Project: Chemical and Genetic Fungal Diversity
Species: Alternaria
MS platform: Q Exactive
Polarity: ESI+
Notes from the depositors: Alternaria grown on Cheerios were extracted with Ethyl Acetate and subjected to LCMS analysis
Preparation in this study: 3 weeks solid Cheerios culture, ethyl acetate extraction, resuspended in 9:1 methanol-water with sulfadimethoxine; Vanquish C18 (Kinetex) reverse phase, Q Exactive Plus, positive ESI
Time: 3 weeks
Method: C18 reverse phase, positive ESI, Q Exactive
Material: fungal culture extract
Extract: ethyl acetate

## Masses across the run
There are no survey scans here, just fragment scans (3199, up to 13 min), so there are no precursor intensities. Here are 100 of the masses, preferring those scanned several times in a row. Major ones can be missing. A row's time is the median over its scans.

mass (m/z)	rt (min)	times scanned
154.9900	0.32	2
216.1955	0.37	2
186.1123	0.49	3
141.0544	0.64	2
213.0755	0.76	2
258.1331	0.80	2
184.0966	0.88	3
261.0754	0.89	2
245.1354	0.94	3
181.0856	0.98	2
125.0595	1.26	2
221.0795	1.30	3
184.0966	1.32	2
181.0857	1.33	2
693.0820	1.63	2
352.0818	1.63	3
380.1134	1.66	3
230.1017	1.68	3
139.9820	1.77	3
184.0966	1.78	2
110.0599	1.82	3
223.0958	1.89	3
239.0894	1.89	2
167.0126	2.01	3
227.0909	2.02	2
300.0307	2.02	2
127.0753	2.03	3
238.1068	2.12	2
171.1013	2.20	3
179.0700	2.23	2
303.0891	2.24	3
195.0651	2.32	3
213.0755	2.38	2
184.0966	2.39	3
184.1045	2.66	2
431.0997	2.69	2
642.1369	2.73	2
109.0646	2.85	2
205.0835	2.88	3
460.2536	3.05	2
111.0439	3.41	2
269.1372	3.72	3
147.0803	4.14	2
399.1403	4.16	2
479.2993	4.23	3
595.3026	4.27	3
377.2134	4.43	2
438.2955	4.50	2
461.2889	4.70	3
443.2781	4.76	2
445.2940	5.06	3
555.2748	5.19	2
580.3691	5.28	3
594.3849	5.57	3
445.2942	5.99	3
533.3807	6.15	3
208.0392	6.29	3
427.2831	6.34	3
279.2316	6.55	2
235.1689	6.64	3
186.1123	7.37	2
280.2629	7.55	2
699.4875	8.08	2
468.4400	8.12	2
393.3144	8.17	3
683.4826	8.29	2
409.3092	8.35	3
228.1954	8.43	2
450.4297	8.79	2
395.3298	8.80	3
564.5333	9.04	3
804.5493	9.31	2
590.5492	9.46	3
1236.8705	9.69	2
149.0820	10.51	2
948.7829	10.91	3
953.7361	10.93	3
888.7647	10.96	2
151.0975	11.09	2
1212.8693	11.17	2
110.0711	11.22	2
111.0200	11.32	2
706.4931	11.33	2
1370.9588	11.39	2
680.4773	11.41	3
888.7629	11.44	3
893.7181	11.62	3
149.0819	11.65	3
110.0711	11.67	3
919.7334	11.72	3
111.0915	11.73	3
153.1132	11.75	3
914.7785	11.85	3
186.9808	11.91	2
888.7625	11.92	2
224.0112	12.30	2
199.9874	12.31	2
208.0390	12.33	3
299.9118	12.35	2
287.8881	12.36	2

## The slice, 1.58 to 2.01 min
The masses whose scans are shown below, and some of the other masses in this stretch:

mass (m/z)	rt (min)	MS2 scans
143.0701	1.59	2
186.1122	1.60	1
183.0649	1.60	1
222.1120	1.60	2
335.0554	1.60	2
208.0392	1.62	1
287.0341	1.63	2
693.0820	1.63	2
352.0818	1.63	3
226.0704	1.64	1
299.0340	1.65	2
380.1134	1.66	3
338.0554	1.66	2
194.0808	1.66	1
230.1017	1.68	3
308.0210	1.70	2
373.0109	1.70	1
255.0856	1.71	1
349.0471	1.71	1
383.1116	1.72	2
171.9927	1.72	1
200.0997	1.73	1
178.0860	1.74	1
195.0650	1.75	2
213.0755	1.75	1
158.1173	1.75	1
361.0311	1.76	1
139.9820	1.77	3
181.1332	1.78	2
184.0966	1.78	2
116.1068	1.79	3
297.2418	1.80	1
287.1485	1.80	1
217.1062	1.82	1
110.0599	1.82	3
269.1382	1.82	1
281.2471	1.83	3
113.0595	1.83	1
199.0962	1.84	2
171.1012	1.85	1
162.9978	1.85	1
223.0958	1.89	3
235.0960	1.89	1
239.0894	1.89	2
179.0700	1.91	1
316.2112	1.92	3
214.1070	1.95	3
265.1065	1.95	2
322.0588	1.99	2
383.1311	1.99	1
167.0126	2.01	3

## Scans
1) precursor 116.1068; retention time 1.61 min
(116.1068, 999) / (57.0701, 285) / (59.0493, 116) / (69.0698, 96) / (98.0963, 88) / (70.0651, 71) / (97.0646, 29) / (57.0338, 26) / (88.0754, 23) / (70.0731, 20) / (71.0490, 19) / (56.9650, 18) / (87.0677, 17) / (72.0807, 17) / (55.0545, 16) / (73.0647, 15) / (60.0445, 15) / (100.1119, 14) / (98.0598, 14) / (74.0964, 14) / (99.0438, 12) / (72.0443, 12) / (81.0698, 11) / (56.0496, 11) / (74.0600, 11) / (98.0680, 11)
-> The ion is C6H14NO+. Confidence 1.00.
Peaks: 55.0545 = C4H7+ (C2H7NO lost) | 57.0338 = C3H5O+ (C3H9N lost) | 57.0701 = C4H9+ (C2H5NO lost) | 59.0493 = C3H7O+ (C3H7N lost) | 60.0445 = C2H6NO+ (C4H8 lost) | 69.0698 = C5H9+ (CH5NO lost) | 70.0651 = C4H8N+ (C2H6O lost) | 71.0490 = C4H7O+ (C2H7N lost) | 72.0443 = C3H6NO+ (C3H8 lost) | 72.0807 = C4H10N+ (C2H4O lost) | 73.0647 = C4H9O+ (C2H5N lost) | 74.0964 = C4H12N+ (C2H2O lost) | 88.0754 = C4H10NO+ (C2H4 lost) | 98.0963 = C6H12N+ (H2O lost) | 116.1068 = C6H14NO+ precursor

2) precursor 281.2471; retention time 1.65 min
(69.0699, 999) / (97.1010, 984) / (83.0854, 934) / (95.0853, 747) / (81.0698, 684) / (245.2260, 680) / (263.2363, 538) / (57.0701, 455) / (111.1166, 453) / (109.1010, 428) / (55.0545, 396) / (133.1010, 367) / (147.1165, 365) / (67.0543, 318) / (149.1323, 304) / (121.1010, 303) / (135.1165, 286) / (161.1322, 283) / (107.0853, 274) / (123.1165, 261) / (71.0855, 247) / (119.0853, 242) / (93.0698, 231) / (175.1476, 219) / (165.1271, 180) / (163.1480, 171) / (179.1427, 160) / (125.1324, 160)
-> The ion is C18H33O2+. Confidence 1.00. Likely class: Fatty Acyls.
Peaks: 55.0545 = C4H7+ | 57.0701 = C4H9+ | 67.0543 = C5H7+ | 69.0699 = C5H9+ | 71.0855 = C5H11+ | 81.0698 = C6H9+ | 83.0854 = C6H11+ (C12H22O2 lost) | 93.0698 = C7H9+ (C11H24O2 lost) | 95.0853 = C7H11+ (C11H22O2 lost) | 97.1010 = C7H13+ (C11H20O2 lost) | 107.0853 = C8H11+ (C10H22O2 lost) | 109.1010 = C8H13+ (C10H20O2 lost) | 111.1166 = C8H15+ (C10H18O2 lost) | 119.0853 = C9H11+ | 121.1010 = C9H13+ (C9H20O2 lost) | 123.1165 = C9H15+ (C9H18O2 lost) | 125.1324 = C9H17+ (C9H16O2 lost) | 133.1010 = C10H13+ | 135.1165 = C10H15+ (C8H18O2 lost) | 147.1165 = C11H15+ | 149.1323 = C11H17+ (C7H16O2 lost) | 163.1480 = C12H19+ (C6H14O2 lost) | 165.1271 = C11H17O+ (C7H16O lost) | 179.1427 = C12H19O+ (C6H14O lost) | 245.2260 = C18H29+ (2 H2O lost) | 263.2363 = C18H31O+ (H2O lost)

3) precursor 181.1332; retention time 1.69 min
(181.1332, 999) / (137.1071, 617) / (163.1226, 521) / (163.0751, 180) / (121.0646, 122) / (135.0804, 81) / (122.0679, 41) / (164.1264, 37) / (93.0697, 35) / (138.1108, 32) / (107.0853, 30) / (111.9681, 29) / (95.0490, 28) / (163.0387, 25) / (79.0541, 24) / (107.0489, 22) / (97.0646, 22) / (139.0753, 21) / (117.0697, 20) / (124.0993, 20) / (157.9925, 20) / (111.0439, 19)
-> The ion is C10H17N2O+. Confidence 0.99.
Peaks: 93.0697 = C7H9+ (C3H8N2O lost) | 95.0490 = C6H7O+ (C4H10N2 lost) | 107.0853 = C8H11+ (C2H6N2O lost) | 121.0646 = C8H9O+ (C2H8N2 lost) | 135.0804 = C9H11O+ (CH6N2 lost) | 137.1071 = C8H13N2+ (C2H4O lost) | 163.1226 = C10H15N2+ (H2O lost) | 181.1332 = C10H17N2O+ precursor

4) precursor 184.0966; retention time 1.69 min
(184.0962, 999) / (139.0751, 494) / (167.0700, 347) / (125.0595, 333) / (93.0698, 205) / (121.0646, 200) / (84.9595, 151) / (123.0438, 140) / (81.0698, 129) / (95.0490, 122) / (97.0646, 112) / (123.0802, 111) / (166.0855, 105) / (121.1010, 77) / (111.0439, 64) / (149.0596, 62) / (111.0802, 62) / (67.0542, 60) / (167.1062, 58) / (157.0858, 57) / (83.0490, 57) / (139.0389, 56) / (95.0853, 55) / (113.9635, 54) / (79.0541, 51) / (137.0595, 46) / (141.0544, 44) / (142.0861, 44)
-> The ion is C9H14NO3+. Confidence 1.00.
Peaks: 67.0542 = C5H7+ (C4H7NO3 lost) | 79.0541 = C6H7+ (C3H7NO3 lost) | 81.0698 = C6H9+ (C3H5NO3 lost) | 83.0490 = C5H7O+ (C4H7NO2 lost) | 93.0698 = C7H9+ (C2H5NO3 lost) | 95.0490 = C6H7O+ (C3H7NO2 lost) | 95.0853 = C7H11+ (C2H3NO3 lost) | 97.0646 = C6H9O+ (C3H5NO2 lost) | 111.0439 = C6H7O2+ (C3H7NO lost) | 111.0802 = C7H11O+ (C2H3NO2 lost) | 121.0646 = C8H9O+ (CH5NO2 lost) | 123.0438 = C7H7O2+ (C2H7NO lost) | 123.0802 = C8H11O+ (CH3NO2 lost) | 125.0595 = C7H9O2+ (C2H5NO lost) | 137.0595 = C8H9O2+ (CH5NO lost) | 139.0389 = C7H7O3+ (C2H7N lost) | 139.0751 = C8H11O2+ (CH3NO lost) | 141.0544 = C7H9O3+ (C2H5N lost) | 142.0861 = C7H12NO2+ (C2H2O lost) | 149.0596 = C9H9O2+ (H2O + NH3 lost) | 157.0858 = C8H13O3+ (HCN lost) | 166.0855 = C9H12NO2+ (H2O lost) | 167.0700 = C9H11O3+ (NH3 lost) | 184.0962 = C9H14NO3+ precursor

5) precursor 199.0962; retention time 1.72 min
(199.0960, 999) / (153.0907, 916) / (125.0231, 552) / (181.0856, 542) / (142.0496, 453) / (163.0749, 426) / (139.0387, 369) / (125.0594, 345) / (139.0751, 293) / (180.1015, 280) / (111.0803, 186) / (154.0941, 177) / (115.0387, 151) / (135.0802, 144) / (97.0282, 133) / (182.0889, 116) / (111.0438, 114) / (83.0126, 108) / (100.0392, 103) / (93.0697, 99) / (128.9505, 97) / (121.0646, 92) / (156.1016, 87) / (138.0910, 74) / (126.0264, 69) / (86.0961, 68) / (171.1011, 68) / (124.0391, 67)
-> Ion C10H15O4+, likely [M+H]+ of C10H14O4; structure open. Confidence 0.96.
Peaks: 83.0126 = C4H3O2+ (C6H12O2 lost) | 93.0697 = C7H9+ (C3H6O4 lost) | 97.0282 = C5H5O2+ (C5H10O2 lost) | 111.0438 = C6H7O2+ (C4H8O2 lost) | 111.0803 = C7H11O+ (C3H4O3 lost) | 115.0387 = C5H7O3+ (C5H8O lost) | 121.0646 = C8H9O+ (C2H6O3 lost) | 125.0231 = C6H5O3+ (C4H10O lost) | 125.0594 = C7H9O2+ (C3H6O2 lost) | 135.0802 = C9H11O+ (CH2O2 + H2O lost) | 139.0387 = C7H7O3+ (C3H8O lost) | 139.0751 = C8H11O2+ (C2H4O2 lost) | 153.0907 = C9H13O2+ (CH2O2 lost) | 163.0749 = C10H11O2+ (2 H2O lost) | 171.1011 = C9H15O3+ (CO lost) | 181.0856 = C10H13O3+ (H2O lost) | 199.0960 = C10H15O4+ precursor

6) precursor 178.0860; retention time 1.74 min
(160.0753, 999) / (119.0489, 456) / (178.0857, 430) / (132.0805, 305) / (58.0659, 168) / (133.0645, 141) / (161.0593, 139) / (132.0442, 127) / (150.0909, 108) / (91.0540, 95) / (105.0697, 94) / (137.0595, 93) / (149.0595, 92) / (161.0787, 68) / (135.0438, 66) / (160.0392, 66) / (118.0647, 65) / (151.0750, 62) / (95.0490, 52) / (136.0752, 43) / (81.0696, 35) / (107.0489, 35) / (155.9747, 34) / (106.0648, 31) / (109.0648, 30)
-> The ion is C10H12NO2+. Confidence 1.00.
Structure candidates for C10H11NO2 [M+H]+, most likely first: 5-Hydroxytryptophol, OCCc1c[nH]c2ccc(O)cc12 11% | 2-(1H-indol-3-yl)ethane-1,1-diol, OC(O)Cc1c[nH]c2ccccc12 4% | none of these 85%
Peaks: 58.0659 = C3H8N+ (C7H4O2 lost) | 91.0540 = C7H7+ (C3H5NO2 lost) | 95.0490 = C6H7O+ (C4H5NO lost) | 105.0697 = C8H9+ (C2H3NO2 lost) | 118.0647 = C8H8N+ (C2H4O2 lost) | 119.0489 = C8H7O+ (C2H5NO lost) | 132.0442 = C8H6NO+ (C2H6O lost) | 132.0805 = C9H10N+ (CH2O2 lost) | 133.0645 = C9H9O+ (CH3NO lost) | 135.0438 = C8H7O2+ (C2H5N lost) | 136.0752 = C8H10NO+ (C2H2O lost) | 137.0595 = C8H9O2+ (C2H3N lost) | 149.0595 = C9H9O2+ (CH3N lost) | 150.0909 = C9H12NO+ (CO lost) | 151.0750 = C9H11O2+ (HCN lost) | 160.0753 = C10H10NO+ (H2O lost) | 161.0593 = C10H9O2+ (NH3 lost) | 178.0857 = C10H12NO2+ precursor

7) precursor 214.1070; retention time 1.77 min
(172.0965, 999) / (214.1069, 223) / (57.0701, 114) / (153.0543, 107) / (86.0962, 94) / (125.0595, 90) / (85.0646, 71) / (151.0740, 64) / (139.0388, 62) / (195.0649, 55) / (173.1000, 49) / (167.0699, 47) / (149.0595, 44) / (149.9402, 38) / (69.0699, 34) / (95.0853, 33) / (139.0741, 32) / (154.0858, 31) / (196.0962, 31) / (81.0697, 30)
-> The ion is C10H16NO4+. Confidence 1.00.
Peaks: 57.0701 = C4H9+ (C6H7NO4 lost) | 85.0646 = C5H9O+ (C5H7NO3 lost) | 125.0595 = C7H9O2+ (C3H7NO2 lost) | 139.0388 = C7H7O3+ (C3H9NO lost) | 149.0595 = C9H9O2+ | 153.0543 = C8H9O3+ (C2H7NO lost) | 167.0699 = C9H11O3+ (CH5NO lost) | 172.0965 = C8H14NO3+ (C2H2O lost) | 214.1069 = C10H16NO4+ precursor

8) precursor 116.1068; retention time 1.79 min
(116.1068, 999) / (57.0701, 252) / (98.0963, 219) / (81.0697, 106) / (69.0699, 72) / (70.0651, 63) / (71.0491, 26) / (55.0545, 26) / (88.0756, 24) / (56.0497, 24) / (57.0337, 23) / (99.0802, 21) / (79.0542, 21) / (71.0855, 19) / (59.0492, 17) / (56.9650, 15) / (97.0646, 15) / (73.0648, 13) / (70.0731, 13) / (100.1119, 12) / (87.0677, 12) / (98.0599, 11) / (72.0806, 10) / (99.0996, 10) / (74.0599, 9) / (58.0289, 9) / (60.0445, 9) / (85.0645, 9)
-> The ion is C6H14NO+. Confidence 1.00.
Peaks: 55.0545 = C4H7+ (C2H7NO lost) | 56.0497 = C3H6N+ (C3H8O lost) | 57.0337 = C3H5O+ (C3H9N lost) | 57.0701 = C4H9+ (C2H5NO lost) | 59.0492 = C3H7O+ (C3H7N lost) | 69.0699 = C5H9+ (CH5NO lost) | 70.0651 = C4H8N+ (C2H6O lost) | 71.0491 = C4H7O+ (C2H7N lost) | 71.0855 = C5H11+ (CH3NO lost) | 72.0806 = C4H10N+ (C2H4O lost) | 73.0648 = C4H9O+ (C2H5N lost) | 81.0697 = C6H9+ (H2O + NH3 lost) | 88.0756 = C4H10NO+ (C2H4 lost) | 98.0963 = C6H12N+ (H2O lost) | 99.0802 = C6H11O+ (NH3 lost) | 116.1068 = C6H14NO+ precursor

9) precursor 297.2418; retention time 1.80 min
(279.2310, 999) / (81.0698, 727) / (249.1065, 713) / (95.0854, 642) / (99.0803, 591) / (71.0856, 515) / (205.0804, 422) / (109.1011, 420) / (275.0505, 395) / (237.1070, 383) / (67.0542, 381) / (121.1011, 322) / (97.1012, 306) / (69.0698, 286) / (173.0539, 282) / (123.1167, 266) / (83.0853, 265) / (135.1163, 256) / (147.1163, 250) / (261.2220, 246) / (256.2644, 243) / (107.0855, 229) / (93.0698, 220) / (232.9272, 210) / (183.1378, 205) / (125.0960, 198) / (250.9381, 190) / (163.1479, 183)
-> The ion is C18H33O3+. Confidence 1.00.
Peaks: 67.0542 = C5H7+ | 69.0698 = C5H9+ | 71.0856 = C5H11+ | 81.0698 = C6H9+ | 83.0853 = C6H11+ | 93.0698 = C7H9+ | 95.0854 = C7H11+ | 97.1012 = C7H13+ | 99.0803 = C6H11O+ (C12H22O2 lost) | 107.0855 = C8H11+ (C10H22O3 lost) | 109.1011 = C8H13+ (C10H20O3 lost) | 121.1011 = C9H13+ (C9H20O3 lost) | 123.1167 = C9H15+ (C9H18O3 lost) | 125.0960 = C8H13O+ (C10H20O2 lost) | 135.1163 = C10H15+ (C8H18O3 lost) | 147.1163 = C11H15+ | 163.1479 = C12H19+ (C6H14O3 lost) | 183.1378 = C11H19O2+ (C7H14O lost) | 279.2310 = C18H31O2+ (H2O lost)

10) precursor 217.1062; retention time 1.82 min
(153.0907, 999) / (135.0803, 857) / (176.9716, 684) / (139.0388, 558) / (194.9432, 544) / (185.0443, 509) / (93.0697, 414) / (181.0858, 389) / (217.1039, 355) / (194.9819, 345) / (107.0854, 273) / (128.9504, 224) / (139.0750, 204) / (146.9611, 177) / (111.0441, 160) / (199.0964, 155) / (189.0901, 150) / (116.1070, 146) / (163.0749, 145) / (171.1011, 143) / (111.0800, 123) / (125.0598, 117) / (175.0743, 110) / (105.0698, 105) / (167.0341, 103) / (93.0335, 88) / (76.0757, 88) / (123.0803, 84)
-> Ion C10H17O5+, likely [M+H]+ of C10H16O5; structure open. Confidence 0.97.
Peaks: 93.0335 = C6H5O+ | 93.0697 = C7H9+ (C3H8O5 lost) | 105.0698 = C8H9+ | 107.0854 = C8H11+ (C2H6O5 lost) | 111.0441 = C6H7O2+ (C4H10O3 lost) | 111.0800 = C7H11O+ (C3H6O4 lost) | 123.0803 = C8H11O+ (C2H6O4 lost) | 125.0598 = C7H9O2+ (C3H8O3 lost) | 135.0803 = C9H11O+ | 139.0388 = C7H7O3+ | 139.0750 = C8H11O2+ (C2H6O3 lost) | 153.0907 = C9H13O2+ (CH2O2 + H2O lost) | 163.0749 = C10H11O2+ (3 H2O lost) | 171.1011 = C9H15O3+ (CH2O2 lost) | 181.0858 = C10H13O3+ (2 H2O lost) | 199.0964 = C10H15O4+ (H2O lost)

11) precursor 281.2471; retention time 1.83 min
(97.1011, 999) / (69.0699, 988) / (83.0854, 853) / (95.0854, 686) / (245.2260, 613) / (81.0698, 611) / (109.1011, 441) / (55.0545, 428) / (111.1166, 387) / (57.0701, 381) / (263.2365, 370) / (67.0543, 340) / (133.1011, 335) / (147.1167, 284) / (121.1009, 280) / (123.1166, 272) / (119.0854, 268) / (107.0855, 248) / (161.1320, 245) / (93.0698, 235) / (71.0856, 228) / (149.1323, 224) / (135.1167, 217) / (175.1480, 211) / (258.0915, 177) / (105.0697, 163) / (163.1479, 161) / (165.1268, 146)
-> The ion is C18H33O2+. Confidence 1.00. Likely class: Fatty Acyls.
Peaks: 55.0545 = C4H7+ | 57.0701 = C4H9+ | 67.0543 = C5H7+ | 69.0699 = C5H9+ | 71.0856 = C5H11+ | 81.0698 = C6H9+ | 83.0854 = C6H11+ (C12H22O2 lost) | 93.0698 = C7H9+ (C11H24O2 lost) | 95.0854 = C7H11+ (C11H22O2 lost) | 97.1011 = C7H13+ (C11H20O2 lost) | 105.0697 = C8H9+ | 107.0855 = C8H11+ (C10H22O2 lost) | 109.1011 = C8H13+ (C10H20O2 lost) | 111.1166 = C8H15+ (C10H18O2 lost) | 119.0854 = C9H11+ | 121.1009 = C9H13+ (C9H20O2 lost) | 123.1166 = C9H15+ (C9H18O2 lost) | 133.1011 = C10H13+ | 135.1167 = C10H15+ (C8H18O2 lost) | 147.1167 = C11H15+ | 149.1323 = C11H17+ (C7H16O2 lost) | 163.1479 = C12H19+ (C6H14O2 lost) | 165.1268 = C11H17O+ (C7H16O lost) | 245.2260 = C18H29+ (2 H2O lost) | 263.2365 = C18H31O+ (H2O lost)

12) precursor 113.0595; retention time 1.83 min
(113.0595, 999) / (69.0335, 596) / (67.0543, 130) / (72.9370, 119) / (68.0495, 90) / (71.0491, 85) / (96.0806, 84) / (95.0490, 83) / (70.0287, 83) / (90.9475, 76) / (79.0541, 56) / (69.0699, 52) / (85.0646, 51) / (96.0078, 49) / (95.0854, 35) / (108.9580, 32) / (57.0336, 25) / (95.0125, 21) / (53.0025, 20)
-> The ion is C6H9O2+. Confidence 1.00.
Structure candidates for C6H10O3 [M+H-H2O]+, most likely first: (Hydroxyethyl)methacrylate, C=C(C)C(=O)OCCO 14% | none of these 86%
Peaks: 57.0336 = C3H5O+ (C3H4O lost) | 67.0543 = C5H7+ (CH2O2 lost) | 69.0335 = C4H5O+ (C2H4O lost) | 69.0699 = C5H9+ (CO2 lost) | 71.0491 = C4H7O+ (C2H2O lost) | 85.0646 = C5H9O+ (CO lost) | 95.0490 = C6H7O+ (H2O lost) | 113.0595 = C6H9O2+ precursor

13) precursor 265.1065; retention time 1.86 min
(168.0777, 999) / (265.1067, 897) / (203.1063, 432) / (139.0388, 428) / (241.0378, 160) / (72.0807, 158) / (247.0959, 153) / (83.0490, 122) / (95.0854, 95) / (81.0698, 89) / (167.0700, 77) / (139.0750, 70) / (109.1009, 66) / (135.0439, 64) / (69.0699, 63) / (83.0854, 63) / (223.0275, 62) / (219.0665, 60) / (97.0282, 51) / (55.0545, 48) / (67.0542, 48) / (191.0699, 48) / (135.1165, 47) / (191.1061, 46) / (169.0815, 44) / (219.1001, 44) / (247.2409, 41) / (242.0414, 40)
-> The ion is C14H17O5+. Confidence 1.00.
Peaks: 55.0545 = C4H7+ | 67.0542 = C5H7+ (C9H10O5 lost) | 69.0699 = C5H9+ (C9H8O5 lost) | 81.0698 = C6H9+ (C8H8O5 lost) | 83.0490 = C5H7O+ (C9H10O4 lost) | 83.0854 = C6H11+ (C8H6O5 lost) | 95.0854 = C7H11+ (C7H6O5 lost) | 97.0282 = C5H5O2+ (C9H12O3 lost) | 109.1009 = C8H13+ (C6H4O5 lost) | 135.0439 = C8H7O2+ (C6H10O3 lost) | 135.1165 = C10H15+ (C4H2O5 lost) | 139.0388 = C7H7O3+ (C7H10O2 lost) | 139.0750 = C8H11O2+ (C6H6O3 lost) | 167.0700 = C9H11O3+ (C5H6O2 lost) | 168.0777 = C9H12O3+• | 191.0699 = C11H11O3+ (C3H6O2 lost) | 191.1061 = C12H15O2+ (C2H2O3 lost) | 203.1063 = C13H15O2+ (CH2O3 lost) | 247.0959 = C14H15O4+ (H2O lost) | 265.1067 = C14H17O5+ precursor

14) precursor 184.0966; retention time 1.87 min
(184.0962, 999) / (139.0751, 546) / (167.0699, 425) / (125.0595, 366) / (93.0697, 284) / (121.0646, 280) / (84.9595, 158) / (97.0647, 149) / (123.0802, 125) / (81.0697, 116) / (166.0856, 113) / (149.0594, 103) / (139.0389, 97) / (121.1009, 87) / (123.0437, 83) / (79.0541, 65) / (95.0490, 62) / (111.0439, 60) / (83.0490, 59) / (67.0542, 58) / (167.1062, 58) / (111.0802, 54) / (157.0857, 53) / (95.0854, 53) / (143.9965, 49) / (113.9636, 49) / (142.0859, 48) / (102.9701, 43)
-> The ion is C9H14NO3+. Confidence 1.00.
Peaks: 67.0542 = C5H7+ (C4H7NO3 lost) | 79.0541 = C6H7+ (C3H7NO3 lost) | 81.0697 = C6H9+ (C3H5NO3 lost) | 83.0490 = C5H7O+ (C4H7NO2 lost) | 93.0697 = C7H9+ (C2H5NO3 lost) | 95.0490 = C6H7O+ (C3H7NO2 lost) | 95.0854 = C7H11+ (C2H3NO3 lost) | 97.0647 = C6H9O+ (C3H5NO2 lost) | 111.0439 = C6H7O2+ (C3H7NO lost) | 111.0802 = C7H11O+ (C2H3NO2 lost) | 121.0646 = C8H9O+ (CH5NO2 lost) | 123.0437 = C7H7O2+ (C2H7NO lost) | 123.0802 = C8H11O+ (CH3NO2 lost) | 125.0595 = C7H9O2+ (C2H5NO lost) | 139.0389 = C7H7O3+ (C2H7N lost) | 139.0751 = C8H11O2+ (CH3NO lost) | 142.0859 = C7H12NO2+ (C2H2O lost) | 149.0594 = C9H9O2+ (H2O + NH3 lost) | 157.0857 = C8H13O3+ (HCN lost) | 166.0856 = C9H12NO2+ (H2O lost) | 167.0699 = C9H11O3+ (NH3 lost) | 184.0962 = C9H14NO3+ precursor

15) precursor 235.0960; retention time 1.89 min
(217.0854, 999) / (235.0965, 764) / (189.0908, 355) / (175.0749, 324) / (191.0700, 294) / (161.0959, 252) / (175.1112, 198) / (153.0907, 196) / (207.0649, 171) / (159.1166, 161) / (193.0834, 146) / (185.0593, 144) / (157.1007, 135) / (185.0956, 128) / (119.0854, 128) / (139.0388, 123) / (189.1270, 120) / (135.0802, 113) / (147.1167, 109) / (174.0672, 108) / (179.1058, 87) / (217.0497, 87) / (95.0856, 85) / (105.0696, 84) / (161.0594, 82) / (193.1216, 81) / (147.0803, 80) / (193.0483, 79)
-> The ion is C13H15O4+. Confidence 1.00.
Peaks: 95.0856 = C7H11+ (C6H4O4 lost) | 105.0696 = C8H9+ (C5H6O4 lost) | 119.0854 = C9H11+ (C4H4O4 lost) | 135.0802 = C9H11O+ (C4H4O3 lost) | 139.0388 = C7H7O3+ (C6H8O lost) | 147.0803 = C10H11O+ (C3H4O3 lost) | 147.1167 = C11H15+ (C2O4 lost) | 153.0907 = C9H13O2+ (C4H2O2 lost) | 157.1007 = C12H13+ (CH2O4 lost) | 161.0594 = C10H9O2+ (C3H6O2 lost) | 161.0959 = C11H13O+ (C2H2O3 lost) | 174.0672 = C11H10O2+• | 175.0749 = C11H11O2+ (C2H4O2 lost) | 179.1058 = C11H15O2+ (C2O2 lost) | 185.0593 = C12H9O2+ | 189.0908 = C12H13O2+ (CH2O2 lost) | 191.0700 = C11H11O3+ (C2H4O lost) | 193.0483 = C10H9O4+ (C3H6 lost) | 207.0649 = C11H11O4+ (C2H4 lost) | 217.0854 = C13H13O3+ (H2O lost) | 235.0965 = C13H15O4+ precursor

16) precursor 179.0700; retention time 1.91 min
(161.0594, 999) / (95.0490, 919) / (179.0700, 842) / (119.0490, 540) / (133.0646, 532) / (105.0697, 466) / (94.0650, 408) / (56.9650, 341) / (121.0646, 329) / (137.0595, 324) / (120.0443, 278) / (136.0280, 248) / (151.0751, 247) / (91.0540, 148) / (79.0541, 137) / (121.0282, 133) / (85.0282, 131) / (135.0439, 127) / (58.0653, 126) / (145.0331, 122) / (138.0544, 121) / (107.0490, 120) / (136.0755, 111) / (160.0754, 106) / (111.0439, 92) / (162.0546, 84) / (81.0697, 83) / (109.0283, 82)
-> The ion is C10H11O3+. Confidence 1.00.
Peaks: 79.0541 = C6H7+ (C4H4O3 lost) | 81.0697 = C6H9+ (C4H2O3 lost) | 85.0282 = C4H5O2+ (C6H6O lost) | 91.0540 = C7H7+ (C3H4O3 lost) | 95.0490 = C6H7O+ (C4H4O2 lost) | 105.0697 = C8H9+ (C2H2O3 lost) | 107.0490 = C7H7O+ (C3H4O2 lost) | 109.0283 = C6H5O2+ (C4H6O lost) | 111.0439 = C6H7O2+ (C4H4O lost) | 119.0490 = C8H7O+ (C2H4O2 lost) | 121.0282 = C7H5O2+ (C3H6O lost) | 121.0646 = C8H9O+ (C2H2O2 lost) | 133.0646 = C9H9O+ (CH2O2 lost) | 135.0439 = C8H7O2+ (C2H4O lost) | 137.0595 = C8H9O2+ (C2H2O lost) | 151.0751 = C9H11O2+ (CO lost) | 161.0594 = C10H9O2+ (H2O lost) | 179.0700 = C10H11O3+ precursor

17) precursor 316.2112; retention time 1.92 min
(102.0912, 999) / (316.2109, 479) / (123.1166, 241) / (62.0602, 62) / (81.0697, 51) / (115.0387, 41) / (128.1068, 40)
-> Ion C16H30NO5+, likely [M+H]+ of C16H29NO5; structure open. Confidence 0.91. Likely class: Fatty Acyls.
Structure candidates for C16H29NO5 [M+H]+, most likely first: COC(=O)CCC(=O)OCCN1C(C)(C)CC(O)CC1(C)C 11% | CC1(C)CC(OC(=O)CCCC(=O)O)CC(C)(C)N1CCO (in silico) 3% | COC(=O)CCC(=O)OC1CC(C)(C)N(CCO)C(C)(C)C1 (in silico) 3% | none of these 83%
Peaks: 62.0602 = C2H8NO+ | 81.0697 = C6H9+ | 102.0912 = C5H12NO+ | 115.0387 = C5H7O3+ | 123.1166 = C9H15+ (C7H15NO5 lost) | 316.2109 = C16H30NO5+ precursor

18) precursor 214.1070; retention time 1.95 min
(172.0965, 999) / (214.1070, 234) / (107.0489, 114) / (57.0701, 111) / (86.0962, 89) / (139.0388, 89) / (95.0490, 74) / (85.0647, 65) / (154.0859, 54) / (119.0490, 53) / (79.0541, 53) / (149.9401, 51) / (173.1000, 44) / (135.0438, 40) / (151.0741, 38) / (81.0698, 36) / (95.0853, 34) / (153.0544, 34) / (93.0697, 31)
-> The ion is C10H16NO4+. Confidence 1.00.
Peaks: 57.0701 = C4H9+ (C6H7NO4 lost) | 79.0541 = C6H7+ (C4H9NO4 lost) | 85.0647 = C5H9O+ (C5H7NO3 lost) | 86.0962 = C5H12N+ (C5H4O4 lost) | 95.0490 = C6H7O+ (C4H9NO3 lost) | 107.0489 = C7H7O+ (C3H9NO3 lost) | 119.0490 = C8H7O+ | 139.0388 = C7H7O3+ (C3H9NO lost) | 154.0859 = C8H12NO2+ (C2H4O2 lost) | 172.0965 = C8H14NO3+ (C2H2O lost) | 214.1070 = C10H16NO4+ precursor

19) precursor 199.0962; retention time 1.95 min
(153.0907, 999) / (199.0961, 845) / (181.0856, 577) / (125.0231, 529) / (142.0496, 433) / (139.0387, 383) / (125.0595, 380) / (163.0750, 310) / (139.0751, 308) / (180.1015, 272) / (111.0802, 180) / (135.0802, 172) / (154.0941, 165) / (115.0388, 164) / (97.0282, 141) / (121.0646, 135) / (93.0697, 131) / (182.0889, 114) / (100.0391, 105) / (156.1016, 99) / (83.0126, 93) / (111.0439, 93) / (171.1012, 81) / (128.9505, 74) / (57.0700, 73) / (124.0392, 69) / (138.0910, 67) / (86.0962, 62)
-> Ion C10H15O4+, likely [M+H]+ of C10H14O4; structure open. Confidence 0.96.
Peaks: 57.0700 = C4H9+ (C6H6O4 lost) | 83.0126 = C4H3O2+ (C6H12O2 lost) | 93.0697 = C7H9+ (C3H6O4 lost) | 97.0282 = C5H5O2+ (C5H10O2 lost) | 111.0439 = C6H7O2+ (C4H8O2 lost) | 111.0802 = C7H11O+ (C3H4O3 lost) | 115.0388 = C5H7O3+ (C5H8O lost) | 121.0646 = C8H9O+ (C2H6O3 lost) | 125.0231 = C6H5O3+ (C4H10O lost) | 125.0595 = C7H9O2+ (C3H6O2 lost) | 135.0802 = C9H11O+ (CH2O2 + H2O lost) | 139.0387 = C7H7O3+ (C3H8O lost) | 139.0751 = C8H11O2+ (C2H4O2 lost) | 153.0907 = C9H13O2+ (CH2O2 lost) | 163.0750 = C10H11O2+ (2 H2O lost) | 171.1012 = C9H15O3+ (CO lost) | 181.0856 = C10H13O3+ (H2O lost) | 199.0961 = C10H15O4+ precursor

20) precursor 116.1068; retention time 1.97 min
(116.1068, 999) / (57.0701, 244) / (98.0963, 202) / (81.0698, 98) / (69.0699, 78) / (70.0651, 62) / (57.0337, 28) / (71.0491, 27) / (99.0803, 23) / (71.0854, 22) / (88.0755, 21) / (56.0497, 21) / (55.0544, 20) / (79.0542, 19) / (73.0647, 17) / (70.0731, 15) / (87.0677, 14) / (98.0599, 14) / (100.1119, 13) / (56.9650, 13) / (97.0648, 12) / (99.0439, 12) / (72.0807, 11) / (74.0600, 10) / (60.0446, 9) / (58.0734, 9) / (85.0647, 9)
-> The ion is C6H14NO+. Confidence 1.00.
Peaks: 55.0544 = C4H7+ (C2H7NO lost) | 56.0497 = C3H6N+ (C3H8O lost) | 57.0337 = C3H5O+ (C3H9N lost) | 57.0701 = C4H9+ (C2H5NO lost) | 69.0699 = C5H9+ (CH5NO lost) | 70.0651 = C4H8N+ (C2H6O lost) | 71.0491 = C4H7O+ (C2H7N lost) | 71.0854 = C5H11+ (CH3NO lost) | 72.0807 = C4H10N+ (C2H4O lost) | 73.0647 = C4H9O+ (C2H5N lost) | 74.0600 = C3H8NO+ (C3H6 lost) | 81.0698 = C6H9+ (H2O + NH3 lost) | 88.0755 = C4H10NO+ (C2H4 lost) | 98.0963 = C6H12N+ (H2O lost) | 99.0803 = C6H11O+ (NH3 lost) | 116.1068 = C6H14NO+ precursor

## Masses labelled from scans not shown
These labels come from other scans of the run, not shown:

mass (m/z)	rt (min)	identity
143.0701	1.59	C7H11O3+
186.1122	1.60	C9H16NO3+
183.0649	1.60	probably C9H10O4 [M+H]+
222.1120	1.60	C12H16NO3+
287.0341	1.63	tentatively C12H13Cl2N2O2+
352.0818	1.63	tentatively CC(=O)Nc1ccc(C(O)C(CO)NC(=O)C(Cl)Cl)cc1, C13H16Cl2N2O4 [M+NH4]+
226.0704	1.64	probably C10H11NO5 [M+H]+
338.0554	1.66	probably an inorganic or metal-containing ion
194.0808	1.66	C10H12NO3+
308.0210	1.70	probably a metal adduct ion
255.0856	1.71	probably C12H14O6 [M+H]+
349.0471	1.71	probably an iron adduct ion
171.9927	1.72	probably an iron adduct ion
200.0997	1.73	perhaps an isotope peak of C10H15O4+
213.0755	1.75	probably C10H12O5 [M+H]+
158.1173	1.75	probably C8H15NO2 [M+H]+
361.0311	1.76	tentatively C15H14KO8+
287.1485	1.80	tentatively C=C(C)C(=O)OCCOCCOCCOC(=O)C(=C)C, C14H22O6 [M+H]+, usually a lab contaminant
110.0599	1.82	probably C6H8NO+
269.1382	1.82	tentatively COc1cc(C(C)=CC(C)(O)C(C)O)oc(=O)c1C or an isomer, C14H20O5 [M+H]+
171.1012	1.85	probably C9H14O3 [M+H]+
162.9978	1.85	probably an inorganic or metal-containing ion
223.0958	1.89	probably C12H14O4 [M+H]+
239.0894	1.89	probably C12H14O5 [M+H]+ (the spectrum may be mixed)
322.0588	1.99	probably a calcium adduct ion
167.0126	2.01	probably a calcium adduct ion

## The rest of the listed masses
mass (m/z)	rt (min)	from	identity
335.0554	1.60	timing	probably [M+H]+ of the molecule that gives 352.0818 (tentatively CC(=O)Nc1ccc(C(O)C(CO)NC(=O)C(Cl)Cl)cc1)
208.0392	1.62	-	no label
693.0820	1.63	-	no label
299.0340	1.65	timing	probably [M+H-2H2O]+ of the molecule that gives 352.0818 (tentatively CC(=O)Nc1ccc(C(O)C(CO)NC(=O)C(Cl)Cl)cc1)
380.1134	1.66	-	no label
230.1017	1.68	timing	probably [M+NH4]+ of the molecule that gives 213.0755 (C10H12O5)
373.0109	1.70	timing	probably [M+K]+ of the molecule that gives 352.0818 (tentatively CC(=O)Nc1ccc(C(O)C(CO)NC(=O)C(Cl)Cl)cc1)
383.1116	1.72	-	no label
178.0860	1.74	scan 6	C10H12NO2+
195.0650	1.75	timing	probably [M+H-H2O]+ of the molecule that gives 213.0755 (C10H12O5)
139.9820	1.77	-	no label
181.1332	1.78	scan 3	C10H17N2O+
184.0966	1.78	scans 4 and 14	C9H14NO3+
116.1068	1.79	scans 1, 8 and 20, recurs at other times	C6H14NO+ (perhaps background, or a peak's tail)
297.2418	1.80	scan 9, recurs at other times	C18H33O3+ (perhaps background, or a peak's tail)
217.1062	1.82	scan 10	probably C10H16O5 [M+H]+
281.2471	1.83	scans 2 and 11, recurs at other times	C18H33O2+ (perhaps background, or a peak's tail)
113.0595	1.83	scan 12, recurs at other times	C6H9O2+ (perhaps background, or a peak's tail)
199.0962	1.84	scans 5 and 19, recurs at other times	probably C10H14O4 [M+H]+ (perhaps background, or a peak's tail)
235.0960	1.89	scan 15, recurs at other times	C13H15O4+ (perhaps background, or a peak's tail)
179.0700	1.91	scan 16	C10H11O3+
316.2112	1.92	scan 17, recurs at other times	probably C16H29NO5 [M+H]+ (perhaps background, or a peak's tail)
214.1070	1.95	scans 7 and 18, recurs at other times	C10H16NO4+ (perhaps background, or a peak's tail)
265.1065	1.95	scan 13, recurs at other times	C14H17O5+ (perhaps background, or a peak's tail)
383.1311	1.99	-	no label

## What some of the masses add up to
- At 1.63 min, 4 masses probably come from one molecule, tentatively CC(=O)Nc1ccc(C(O)C(CO)NC(=O)C(Cl)Cl)cc1 (C13H16Cl2N2O4): 352.0818 [M+NH4]+, 335.0554 [M+H]+, 373.0109 [M+K]+ and 299.0340 [M+H-2H2O]+.
- At 1.75 min, 3 masses probably come from one molecule, C10H12O5: 213.0755 [M+H]+, 230.1017 [M+NH4]+ and 195.0650 [M+H-H2O]+.